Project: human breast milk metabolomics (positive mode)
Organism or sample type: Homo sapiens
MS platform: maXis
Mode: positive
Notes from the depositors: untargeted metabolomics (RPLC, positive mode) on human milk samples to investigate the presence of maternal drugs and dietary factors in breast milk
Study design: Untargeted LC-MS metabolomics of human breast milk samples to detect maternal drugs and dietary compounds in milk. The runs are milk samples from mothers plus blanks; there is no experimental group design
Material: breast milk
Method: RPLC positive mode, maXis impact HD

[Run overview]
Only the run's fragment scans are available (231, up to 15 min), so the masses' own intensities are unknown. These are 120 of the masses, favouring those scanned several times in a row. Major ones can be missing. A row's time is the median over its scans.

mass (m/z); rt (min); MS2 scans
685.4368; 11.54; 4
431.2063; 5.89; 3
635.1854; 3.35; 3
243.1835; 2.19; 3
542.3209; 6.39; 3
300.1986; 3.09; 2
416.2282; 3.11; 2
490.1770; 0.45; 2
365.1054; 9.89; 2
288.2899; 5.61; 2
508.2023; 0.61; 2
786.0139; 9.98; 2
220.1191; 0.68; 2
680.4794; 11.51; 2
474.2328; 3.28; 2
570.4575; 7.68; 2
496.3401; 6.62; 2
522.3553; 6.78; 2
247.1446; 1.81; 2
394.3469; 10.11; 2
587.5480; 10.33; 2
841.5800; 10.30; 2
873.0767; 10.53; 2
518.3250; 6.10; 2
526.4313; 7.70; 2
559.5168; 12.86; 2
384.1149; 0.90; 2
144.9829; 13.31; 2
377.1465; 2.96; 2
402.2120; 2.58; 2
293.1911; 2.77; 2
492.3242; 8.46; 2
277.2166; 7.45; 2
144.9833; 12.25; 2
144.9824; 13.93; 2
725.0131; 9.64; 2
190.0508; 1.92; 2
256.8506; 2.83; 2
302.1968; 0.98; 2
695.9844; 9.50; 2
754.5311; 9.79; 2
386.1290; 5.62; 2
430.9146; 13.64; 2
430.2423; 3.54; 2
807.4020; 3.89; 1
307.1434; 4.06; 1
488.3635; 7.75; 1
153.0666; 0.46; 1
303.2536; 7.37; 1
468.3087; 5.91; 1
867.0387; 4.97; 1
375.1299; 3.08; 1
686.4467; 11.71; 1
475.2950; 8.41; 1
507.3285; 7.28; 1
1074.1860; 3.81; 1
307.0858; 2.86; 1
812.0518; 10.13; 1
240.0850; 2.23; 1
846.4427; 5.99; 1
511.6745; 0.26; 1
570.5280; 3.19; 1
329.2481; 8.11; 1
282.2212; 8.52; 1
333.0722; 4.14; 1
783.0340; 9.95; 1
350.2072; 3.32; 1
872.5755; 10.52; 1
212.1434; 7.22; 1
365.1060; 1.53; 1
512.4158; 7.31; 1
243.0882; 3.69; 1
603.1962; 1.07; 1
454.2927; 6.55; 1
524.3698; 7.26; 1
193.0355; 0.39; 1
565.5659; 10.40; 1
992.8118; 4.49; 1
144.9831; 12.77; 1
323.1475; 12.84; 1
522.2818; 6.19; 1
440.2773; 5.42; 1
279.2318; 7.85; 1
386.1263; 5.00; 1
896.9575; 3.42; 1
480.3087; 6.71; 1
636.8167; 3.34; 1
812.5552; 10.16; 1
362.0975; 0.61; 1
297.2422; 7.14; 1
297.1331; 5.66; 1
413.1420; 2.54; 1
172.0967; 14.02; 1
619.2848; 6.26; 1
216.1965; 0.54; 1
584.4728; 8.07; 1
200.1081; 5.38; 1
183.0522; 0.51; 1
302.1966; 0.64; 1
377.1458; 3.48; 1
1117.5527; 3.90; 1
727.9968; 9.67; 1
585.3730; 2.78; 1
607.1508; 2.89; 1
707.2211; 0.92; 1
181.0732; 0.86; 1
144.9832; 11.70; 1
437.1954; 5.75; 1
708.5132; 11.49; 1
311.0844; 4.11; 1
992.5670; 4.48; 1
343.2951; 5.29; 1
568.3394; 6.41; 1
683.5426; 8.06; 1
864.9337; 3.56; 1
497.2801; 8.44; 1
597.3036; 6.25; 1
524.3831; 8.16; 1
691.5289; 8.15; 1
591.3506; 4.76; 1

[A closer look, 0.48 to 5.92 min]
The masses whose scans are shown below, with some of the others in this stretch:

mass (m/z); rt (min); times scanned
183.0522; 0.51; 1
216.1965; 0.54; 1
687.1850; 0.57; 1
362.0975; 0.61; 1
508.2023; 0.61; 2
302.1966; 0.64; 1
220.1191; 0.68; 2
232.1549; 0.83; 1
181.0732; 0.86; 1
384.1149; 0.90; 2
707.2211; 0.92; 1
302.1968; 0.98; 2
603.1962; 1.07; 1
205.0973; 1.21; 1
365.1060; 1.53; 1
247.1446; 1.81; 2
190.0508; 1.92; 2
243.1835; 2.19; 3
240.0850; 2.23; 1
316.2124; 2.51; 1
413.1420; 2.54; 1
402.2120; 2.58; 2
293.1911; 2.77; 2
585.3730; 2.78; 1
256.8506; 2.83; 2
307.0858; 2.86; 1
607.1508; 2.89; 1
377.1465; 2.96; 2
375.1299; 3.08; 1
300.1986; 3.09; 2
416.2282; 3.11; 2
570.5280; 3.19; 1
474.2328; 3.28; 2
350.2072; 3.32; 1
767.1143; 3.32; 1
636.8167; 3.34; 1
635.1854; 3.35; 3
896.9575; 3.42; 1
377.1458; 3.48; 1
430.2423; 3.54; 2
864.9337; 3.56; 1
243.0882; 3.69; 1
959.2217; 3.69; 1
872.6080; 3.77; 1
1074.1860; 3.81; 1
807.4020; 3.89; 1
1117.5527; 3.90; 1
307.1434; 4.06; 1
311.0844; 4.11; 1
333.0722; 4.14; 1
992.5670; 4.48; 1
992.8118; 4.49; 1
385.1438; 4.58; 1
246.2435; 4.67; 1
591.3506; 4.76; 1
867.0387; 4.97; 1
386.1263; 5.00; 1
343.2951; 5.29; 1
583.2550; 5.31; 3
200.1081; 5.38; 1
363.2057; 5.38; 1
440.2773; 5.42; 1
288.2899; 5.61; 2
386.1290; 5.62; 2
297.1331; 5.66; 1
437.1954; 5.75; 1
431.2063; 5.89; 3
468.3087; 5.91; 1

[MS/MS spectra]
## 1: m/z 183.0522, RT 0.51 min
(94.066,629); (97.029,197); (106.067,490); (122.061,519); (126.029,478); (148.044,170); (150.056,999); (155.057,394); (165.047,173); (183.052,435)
Ion formula C6H7N4O3+; adduct and structure open. A better scan would help confirm this. Some main peaks are unassigned, so the spectrum may be mixed.

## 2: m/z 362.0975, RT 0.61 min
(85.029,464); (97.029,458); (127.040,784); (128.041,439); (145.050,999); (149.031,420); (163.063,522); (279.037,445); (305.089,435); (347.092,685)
Ranked ion formulas (unconfirmed): C16H16N3O7+, score 0.21.

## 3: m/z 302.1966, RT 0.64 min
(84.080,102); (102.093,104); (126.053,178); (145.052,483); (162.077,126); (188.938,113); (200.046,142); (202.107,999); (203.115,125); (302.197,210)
Ion C15H28NO5+, likely [M+H]+ of C15H27NO5; structure open. A better scan would help confirm this.
Peak formulas, by exact mass:
- m/z 84.080 C5H10N+
- m/z 102.093 C5H12NO+
- m/z 162.077 C6H12NO4+
- m/z 202.107 C9H16NO4+
- m/z 302.197 C15H28NO5+ precursor
Candidates for C15H27NO5 [M+H]+, with the chance of each:
- CC1(C)CC(O)CC(C)(C)N1CCOC(=O)CCC(=O)O (17%)
- CC1(C)CC(O)CC(C)(C)N1CCOC(=O)CCOC=O (14%)
- not listed (69%)

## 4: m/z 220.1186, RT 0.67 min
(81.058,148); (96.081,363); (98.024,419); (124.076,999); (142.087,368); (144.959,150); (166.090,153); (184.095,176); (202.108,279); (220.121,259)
[M+H]+ of C9H17NO5; best candidate, uncertain: pantothenic acid, CC(C)(CO)C(O)C(=O)NCCC(=O)O.
Peak formulas, by exact mass:
- m/z 96.081 C6H10N+
- m/z 98.024 C4H4NO2+
- m/z 124.076 C7H10NO+
- m/z 142.087 C7H12NO2+ loss of C2H6O3
- m/z 184.095 C9H14NO3+ loss of 2 H2O
- m/z 202.108 C9H16NO4+ loss of H2O
- m/z 220.121 C9H18NO5+ precursor
Candidates for C9H17NO5 [M+H]+, with the chance of each:
- pantothenic acid, CC(C)(CO)C(O)C(=O)NCCC(=O)O (58%)
- not listed (42%)

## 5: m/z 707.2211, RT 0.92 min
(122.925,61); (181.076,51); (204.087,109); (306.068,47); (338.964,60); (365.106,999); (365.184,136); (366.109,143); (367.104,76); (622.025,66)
Ion formula probably C24H44NaO22+. A better scan would help confirm this.
Peak formulas, by exact mass:
- m/z 365.184 C16H29O9+

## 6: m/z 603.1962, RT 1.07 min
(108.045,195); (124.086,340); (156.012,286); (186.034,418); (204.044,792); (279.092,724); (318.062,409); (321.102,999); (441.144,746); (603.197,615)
[M+H]+ of C24H34N4O12S; a weak lead is Cc1cc(C)nc(NS(=O)(=O)c2ccc(NC3OC(CO)C(OC4OC(CO)C(O)C(O)C4O)C(O)C3O)cc2)n1 or something close to it. Class: Benzene and substituted derivatives.
Peak formulas, by exact mass:
- m/z 108.045 C6H6NO+
- m/z 124.086 C6H10N3+
- m/z 156.012 C6H6NO2S+
- m/z 279.092 C12H15N4O2S+
- m/z 603.197 C24H35N4O12S+ precursor

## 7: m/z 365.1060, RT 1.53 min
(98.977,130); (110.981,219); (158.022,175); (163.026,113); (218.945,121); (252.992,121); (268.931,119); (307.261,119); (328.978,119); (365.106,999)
Ion formula probably C12H22NaO11+. A better scan would help confirm this. Some main peaks are unassigned, so the spectrum may be mixed.

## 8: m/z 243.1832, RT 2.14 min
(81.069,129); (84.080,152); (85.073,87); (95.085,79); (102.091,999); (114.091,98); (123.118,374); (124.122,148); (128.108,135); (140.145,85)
Small ions: 140.145 C9H18N+, 123.118 C9H15+, 84.080 C5H10N+.

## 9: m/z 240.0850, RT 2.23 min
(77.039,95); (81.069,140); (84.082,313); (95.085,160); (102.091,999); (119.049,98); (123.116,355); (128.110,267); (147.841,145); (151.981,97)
Small ions: 84.082 C5H10N+, 77.039 C6H5+.

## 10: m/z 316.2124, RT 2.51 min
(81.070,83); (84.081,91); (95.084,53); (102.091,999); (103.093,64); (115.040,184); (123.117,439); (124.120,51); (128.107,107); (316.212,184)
Ion C16H30NO5+, likely [M+H]+ of C16H29NO5; structure open. Class: Fatty Acyls.
Peak formulas, by exact mass:
- m/z 81.070 C6H9+
- m/z 84.081 C5H10N+
- m/z 102.091 C5H12NO+
- m/z 115.040 C5H7O3+
- m/z 123.117 C9H15+
- m/z 128.107 C7H14NO+
- m/z 316.212 C16H30NO5+ precursor
Candidates for C16H29NO5 [M+H]+, with the chance of each:
- COC(=O)CCC(=O)OCCN1C(C)(C)CC(O)CC1(C)C (11%)
- CC1(C)CC(OC(=O)CCCC(=O)O)CC(C)(C)N1CCO (in silico) (3%)
- COC(=O)CCC(=O)OC1CC(C)(C)N(CCO)C(C)(C)C1 (in silico) (3%)
- not listed (83%)

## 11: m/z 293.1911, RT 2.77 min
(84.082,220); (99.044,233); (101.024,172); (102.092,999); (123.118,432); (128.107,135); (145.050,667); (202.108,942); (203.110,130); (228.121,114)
Small ions: 123.118 C9H15+, 84.082 C5H10N+.

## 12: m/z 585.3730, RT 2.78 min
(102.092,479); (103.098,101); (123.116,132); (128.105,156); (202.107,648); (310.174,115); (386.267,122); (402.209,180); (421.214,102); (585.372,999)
Ion formula probably C30H53N2O9+. A better scan would help confirm this.
Peak formulas, by exact mass:
- m/z 102.092 C5H12NO+
- m/z 123.116 C9H15+
- m/z 202.107 C9H16NO4+
- m/z 402.209 C19H32NO8+
- m/z 585.372 C30H53N2O9+ precursor

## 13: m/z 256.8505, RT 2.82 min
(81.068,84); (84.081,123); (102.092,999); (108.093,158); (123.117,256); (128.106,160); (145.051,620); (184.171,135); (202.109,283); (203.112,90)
Unassigned.

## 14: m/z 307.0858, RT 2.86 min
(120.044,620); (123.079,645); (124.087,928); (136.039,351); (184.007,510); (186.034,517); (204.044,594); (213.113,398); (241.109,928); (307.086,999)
[M+H]+ of C13H14N4O3S; best candidate, uncertain: Cc1cc(C)nc(NS(=O)(=O)c2ccc(NC=O)cc2)n1. Class: Benzene and substituted derivatives.
Peak formulas, by exact mass:
- m/z 120.044 C7H6NO+
- m/z 124.087 C6H10N3+
- m/z 136.039 C7H6NO2+
- m/z 184.007 C7H6NO3S+
- m/z 186.034 C6H8N3O2S+
- m/z 204.044 C6H10N3O3S+
- m/z 213.113 C12H13N4+ loss of CH2O3S
- m/z 241.109 C13H13N4O+ loss of H2O2S
- m/z 307.086 C13H15N4O3S+ precursor
Candidates for C13H14N4O3S [M+H]+, with the chance of each:
- Cc1cc(C)nc(NS(=O)(=O)c2ccc(NC=O)cc2)n1 (69%)
- not listed (31%)

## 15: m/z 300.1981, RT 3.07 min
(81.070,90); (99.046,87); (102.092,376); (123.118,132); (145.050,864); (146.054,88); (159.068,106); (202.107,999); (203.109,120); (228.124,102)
Reads as magnesium adduct ion (MgC12H31NO4Na+).

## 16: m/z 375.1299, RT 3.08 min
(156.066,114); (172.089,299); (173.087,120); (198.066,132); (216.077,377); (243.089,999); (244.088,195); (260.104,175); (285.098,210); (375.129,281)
Ion formula probably C17H19N4O6+.
Peak formulas, by exact mass:
- m/z 156.066 C7H10NO3+
- m/z 198.066 C11H8N3O+
- m/z 216.077 C11H10N3O2+
- m/z 243.089 C12H11N4O2+
- m/z 244.088 C16H10N3+
- m/z 260.104 C13H14N3O3+
- m/z 285.098 C14H13N4O3+ loss of C3H6O3
- m/z 375.129 C17H19N4O6+ precursor
Candidates for C17H18N4O6 [M+H]+, with the chance of each:
- 1-(a-ribofuranosyl)-lumichrome, Cc1cc2nc3c(=O)[nH]c(=O)n(C4OC(CO)C(O)C4O)c3nc2cc1C (16%)
- Vitamin B2 aldehyde, Cc1cc2nc3c(=O)[nH]c(=O)nc-3n(CC(O)C(O)C(O)C=O)c2cc1C (9%)
- Cc1cc2nc3c(=O)[nH]c(=O)nc-3n(CC3OC(O)C(O)C3O)c2cc1C (4%)
- not listed (71%)

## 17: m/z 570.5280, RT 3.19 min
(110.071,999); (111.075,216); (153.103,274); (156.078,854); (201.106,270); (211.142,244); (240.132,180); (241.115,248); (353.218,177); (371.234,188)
Unassigned.

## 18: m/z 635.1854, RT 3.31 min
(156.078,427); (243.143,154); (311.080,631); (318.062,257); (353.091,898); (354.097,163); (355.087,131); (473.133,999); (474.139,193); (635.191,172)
[M+H]+ of C24H34N4O14S; a weak lead is COc1cc(NS(=O)(=O)c2ccc(NC3OC(CO)C(OC4OC(CO)C(O)C(O)C4O)C(O)C3O)cc2)nc(OC)n1 or something close to it. A better scan would help confirm this.
Peak formulas, by exact mass:
- m/z 156.078 C6H10N3O2+
- m/z 635.191 C24H35N4O14S+ precursor

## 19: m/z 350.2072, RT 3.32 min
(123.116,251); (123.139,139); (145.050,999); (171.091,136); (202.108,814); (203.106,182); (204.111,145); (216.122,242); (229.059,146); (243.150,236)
Ranked ion formulas (unconfirmed): C18H28N3O4+, score 0.18.

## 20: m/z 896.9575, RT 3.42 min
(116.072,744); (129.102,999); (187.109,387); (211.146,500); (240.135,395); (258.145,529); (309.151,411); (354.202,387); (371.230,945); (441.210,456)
Small ions: 116.072 C5H10NO2+.

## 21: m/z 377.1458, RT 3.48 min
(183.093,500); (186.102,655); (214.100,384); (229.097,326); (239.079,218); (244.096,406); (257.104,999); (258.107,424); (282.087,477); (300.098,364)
Ion formula C17H21N4O6+; adduct and structure open. A better scan would help confirm this.
Peak formulas, by exact mass:
- m/z 183.093 C12H11N2+
- m/z 186.102 C11H12N3+
- m/z 229.097 C13H13N2O2+
- m/z 239.079 C9H11N4O4+
- m/z 282.087 C15H12N3O3+
- m/z 300.098 C15H14N3O4+ loss of C2H7NO2
Candidates for C17H20N4O6 [M+H]+, with the chance of each:
- Riboflavin, Cc1cc2nc3c(=O)[nH]c(=O)nc-3n(CC(O)C(O)C(O)CO)c2cc1C (33%)
- not listed (67%)

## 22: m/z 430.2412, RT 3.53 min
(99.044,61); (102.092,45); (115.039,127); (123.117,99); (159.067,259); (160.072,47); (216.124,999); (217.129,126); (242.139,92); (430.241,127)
Likely COC(=O)CCC(=O)OCCN1C(C)(C)CC(OC(=O)CCC(=O)OC)CC1(C)C (C21H35NO8, [M+H]+). Class: Carboxylic acids and derivatives.
Peak formulas, by exact mass:
- m/z 99.044 C5H7O2+
- m/z 102.092 C5H12NO+
- m/z 115.039 C5H7O3+
- m/z 123.117 C9H15+
- m/z 159.067 C7H11O4+
- m/z 216.124 C10H18NO4+
- m/z 242.139 C12H20NO4+
- m/z 430.241 C21H36NO8+ precursor
Candidates for C21H35NO8 [M+H]+, with the chance of each:
- COC(=O)CCC(=O)OCCN1C(C)(C)CC(OC(=O)CCC(=O)OC)CC1(C)C (76%)
- not listed (24%)

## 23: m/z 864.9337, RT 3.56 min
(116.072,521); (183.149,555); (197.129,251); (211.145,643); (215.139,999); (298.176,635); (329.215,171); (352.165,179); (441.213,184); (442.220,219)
Small ions: 116.072 C5H10NO2+.

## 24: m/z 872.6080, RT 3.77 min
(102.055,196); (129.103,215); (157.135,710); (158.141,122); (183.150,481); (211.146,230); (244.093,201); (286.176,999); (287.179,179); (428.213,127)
Small ions: 102.055 C4H8NO2+.

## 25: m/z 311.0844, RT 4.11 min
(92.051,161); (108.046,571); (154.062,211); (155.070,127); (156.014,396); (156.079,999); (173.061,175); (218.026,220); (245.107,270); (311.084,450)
[M+H]+ of C12H14N4O4S; a weak lead is Sulfadimethoxine, COc1cc(NS(=O)(=O)c2ccc(N)cc2)nc(OC)n1 or something close to it. A better scan would help confirm this.
Peak formulas, by exact mass:
- m/z 92.051 C6H6N+
- m/z 108.046 C6H6NO+
- m/z 154.062 C6H8N3O2+
- m/z 155.070 C8H11O3+
- m/z 311.084 C12H15N4O4S+ precursor
Candidates for C12H14N4O4S [M+H]+, with the chance of each:
- Sulfadimethoxine, COc1cc(NS(=O)(=O)c2ccc(N)cc2)nc(OC)n1 (44%)
- Sulfadoxine, COc1ncnc(NS(=O)(=O)c2ccc(N)cc2)c1OC (12%)
- sulphamoprine, COc1cc(OC)nc(NS(=O)(=O)c2ccc(N)cc2)n1 (4%)
- not listed (40%)

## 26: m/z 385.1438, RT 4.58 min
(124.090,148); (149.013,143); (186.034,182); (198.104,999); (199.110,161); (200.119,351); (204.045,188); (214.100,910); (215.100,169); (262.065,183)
Ion C18H21N6O2S+, likely [M+H]+ of C18H20N6O2S; structure open. A better scan would help confirm this.
Peak formulas, by exact mass:
- m/z 200.119 C12H14N3+
- m/z 214.100 C9H16N3OS+
- m/z 262.065 C12H12N3O2S+
Candidates for C18H20N6O2S [M+H]+, with the chance of each:
- Cc1cc(C)nc(Nc2ccc(S(=O)(=O)Nc3nc(C)cc(C)n3)cc2)n1 (in silico) (14%)
- not listed (86%)

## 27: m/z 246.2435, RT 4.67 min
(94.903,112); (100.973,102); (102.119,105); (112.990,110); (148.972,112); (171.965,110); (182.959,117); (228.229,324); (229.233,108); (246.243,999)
Ion formula probably C14H32NO2+.

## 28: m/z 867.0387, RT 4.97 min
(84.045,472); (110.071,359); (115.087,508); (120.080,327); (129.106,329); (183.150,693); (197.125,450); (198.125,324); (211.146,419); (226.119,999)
Small ions: 115.087 C5H11N2O+.

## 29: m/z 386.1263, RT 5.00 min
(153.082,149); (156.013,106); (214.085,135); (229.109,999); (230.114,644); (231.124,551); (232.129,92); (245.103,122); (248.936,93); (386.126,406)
Ion C18H20N5O3S+, likely [M+H]+ of C18H19N5O3S; structure open. A better scan would help confirm this.
Peak formulas, by exact mass:
- m/z 156.013 C6H6NO2S+
- m/z 229.109 C12H13N4O+
- m/z 231.124 C12H15N4O+
- m/z 245.103 C12H13N4O2+
- m/z 386.126 C18H20N5O3S+ precursor

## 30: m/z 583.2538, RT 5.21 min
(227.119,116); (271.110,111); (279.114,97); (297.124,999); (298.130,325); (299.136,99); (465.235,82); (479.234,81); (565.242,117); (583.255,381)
Ion formula probably C33H35N4O6+.
Peak formulas, by exact mass:
- m/z 227.119 C14H15N2O+
- m/z 279.114 C17H15N2O2+
- m/z 297.124 C17H17N2O3+
- m/z 299.136 C12H19N4O5+
- m/z 565.242 C33H33N4O5+ loss of H2O
- m/z 583.255 C33H35N4O6+ precursor

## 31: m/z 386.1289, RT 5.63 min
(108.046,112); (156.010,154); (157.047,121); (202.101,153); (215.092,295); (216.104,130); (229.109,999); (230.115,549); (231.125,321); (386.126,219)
Ion C18H20N5O3S+, likely [M+H]+ of C18H19N5O3S; structure open.
Peak formulas, by exact mass:
- m/z 108.046 C6H6NO+
- m/z 215.092 C11H11N4O+
- m/z 229.109 C12H13N4O+
- m/z 231.125 C12H15N4O+
- m/z 386.126 C18H20N5O3S+ precursor
Candidates for C18H19N5O3S [M+H]+, with the chance of each:
- COc1ccc(C)c(Nc2nccnc2NS(=O)(=O)c2cccc(N)c2)c1 (16%)
- not listed (84%)

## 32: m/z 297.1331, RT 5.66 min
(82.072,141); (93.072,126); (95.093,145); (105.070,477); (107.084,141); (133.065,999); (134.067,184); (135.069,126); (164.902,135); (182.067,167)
Ion formula probably C15H21O6+. A better scan would help confirm this. Some main peaks are unassigned, so the spectrum may be mixed.

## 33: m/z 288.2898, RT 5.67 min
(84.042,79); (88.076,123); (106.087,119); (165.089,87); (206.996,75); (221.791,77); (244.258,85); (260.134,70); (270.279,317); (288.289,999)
Ion formula probably C17H38NO2+.

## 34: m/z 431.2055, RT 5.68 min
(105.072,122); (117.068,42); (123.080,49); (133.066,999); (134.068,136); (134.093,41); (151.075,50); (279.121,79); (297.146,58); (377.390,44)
Ion formula probably C24H31O7+. A better scan would help confirm this.
Peak formulas, by exact mass:
- m/z 123.080 C8H11O+
- m/z 133.066 C9H9O+
- m/z 151.075 C9H11O2+
- m/z 279.121 C15H19O5+

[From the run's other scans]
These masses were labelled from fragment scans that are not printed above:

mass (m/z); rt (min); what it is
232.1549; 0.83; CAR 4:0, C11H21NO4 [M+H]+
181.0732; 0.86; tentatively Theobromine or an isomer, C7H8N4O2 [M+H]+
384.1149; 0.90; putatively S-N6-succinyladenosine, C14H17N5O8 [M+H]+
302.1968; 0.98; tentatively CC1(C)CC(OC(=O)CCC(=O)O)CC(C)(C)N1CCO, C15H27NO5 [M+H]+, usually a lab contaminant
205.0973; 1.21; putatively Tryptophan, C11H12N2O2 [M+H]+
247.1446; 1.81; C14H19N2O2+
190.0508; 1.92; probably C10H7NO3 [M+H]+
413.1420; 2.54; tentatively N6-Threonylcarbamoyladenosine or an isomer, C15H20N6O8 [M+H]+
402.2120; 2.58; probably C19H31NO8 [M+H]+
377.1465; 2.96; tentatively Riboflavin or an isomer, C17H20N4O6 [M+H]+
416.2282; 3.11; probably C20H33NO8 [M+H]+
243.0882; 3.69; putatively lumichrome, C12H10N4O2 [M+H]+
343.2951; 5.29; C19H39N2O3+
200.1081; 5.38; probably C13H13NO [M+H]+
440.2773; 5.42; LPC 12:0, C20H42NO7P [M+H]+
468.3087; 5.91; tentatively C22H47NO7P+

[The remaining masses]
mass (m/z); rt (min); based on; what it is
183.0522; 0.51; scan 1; probably C6H7N4O3+ (the spectrum may be mixed)
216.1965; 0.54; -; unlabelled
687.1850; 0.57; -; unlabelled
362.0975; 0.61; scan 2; unlabelled
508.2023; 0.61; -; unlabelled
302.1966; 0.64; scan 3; probably C15H27NO5 [M+H]+
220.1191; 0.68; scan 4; tentatively pantothenic acid, C9H17NO5 [M+H]+
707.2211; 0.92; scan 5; tentatively C24H44NaO22+
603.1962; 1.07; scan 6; tentatively Cc1cc(C)nc(NS(=O)(=O)c2ccc(NC3OC(CO)C(OC4OC(CO)C(O)C(O)C4O)C(O)C3O)cc2)n1 or an isomer, C24H34N4O12S [M+H]+
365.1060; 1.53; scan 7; tentatively C12H22NaO11+ (the spectrum may be mixed)
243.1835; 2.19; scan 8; unlabelled
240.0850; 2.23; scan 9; unlabelled
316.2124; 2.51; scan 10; probably C16H29NO5 [M+H]+
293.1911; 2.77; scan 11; unlabelled
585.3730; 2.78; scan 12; tentatively C30H53N2O9+
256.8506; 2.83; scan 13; unlabelled
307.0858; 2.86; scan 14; tentatively Cc1cc(C)nc(NS(=O)(=O)c2ccc(NC=O)cc2)n1, C13H14N4O3S [M+H]+
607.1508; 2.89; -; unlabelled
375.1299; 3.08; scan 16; tentatively C17H19N4O6+
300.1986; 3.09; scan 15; probably a magnesium adduct ion
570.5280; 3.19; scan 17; unlabelled
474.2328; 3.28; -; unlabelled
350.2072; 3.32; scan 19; unlabelled
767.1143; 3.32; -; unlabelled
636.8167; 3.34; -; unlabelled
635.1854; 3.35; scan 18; tentatively COc1cc(NS(=O)(=O)c2ccc(NC3OC(CO)C(OC4OC(CO)C(O)C(O)C4O)C(O)C3O)cc2)nc(OC)n1 or an isomer, C24H34N4O14S [M+H]+
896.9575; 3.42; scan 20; unlabelled
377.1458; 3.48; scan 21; probably C17H21N4O6+
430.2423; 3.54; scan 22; likely COC(=O)CCC(=O)OCCN1C(C)(C)CC(OC(=O)CCC(=O)OC)CC1(C)C, C21H35NO8 [M+H]+, usually a lab contaminant
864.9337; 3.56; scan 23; unlabelled
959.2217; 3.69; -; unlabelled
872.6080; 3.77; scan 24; unlabelled
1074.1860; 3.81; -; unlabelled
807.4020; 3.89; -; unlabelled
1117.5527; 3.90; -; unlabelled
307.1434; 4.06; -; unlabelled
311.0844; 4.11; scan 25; tentatively Sulfadimethoxine or an isomer, C12H14N4O4S [M+H]+, often an added standard
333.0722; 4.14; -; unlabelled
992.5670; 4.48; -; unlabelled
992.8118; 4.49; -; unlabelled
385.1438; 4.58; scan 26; probably C18H20N6O2S [M+H]+
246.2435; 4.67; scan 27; tentatively C14H32NO2+
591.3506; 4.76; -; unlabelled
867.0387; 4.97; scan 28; unlabelled
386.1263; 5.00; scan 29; probably C18H19N5O3S [M+H]+
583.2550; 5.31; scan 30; tentatively C33H35N4O6+
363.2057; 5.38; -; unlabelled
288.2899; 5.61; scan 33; tentatively C17H38NO2+
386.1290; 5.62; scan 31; probably C18H19N5O3S [M+H]+
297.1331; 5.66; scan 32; tentatively C15H21O6+ (the spectrum may be mixed)
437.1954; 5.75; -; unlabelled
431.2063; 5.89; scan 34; tentatively C24H31O7+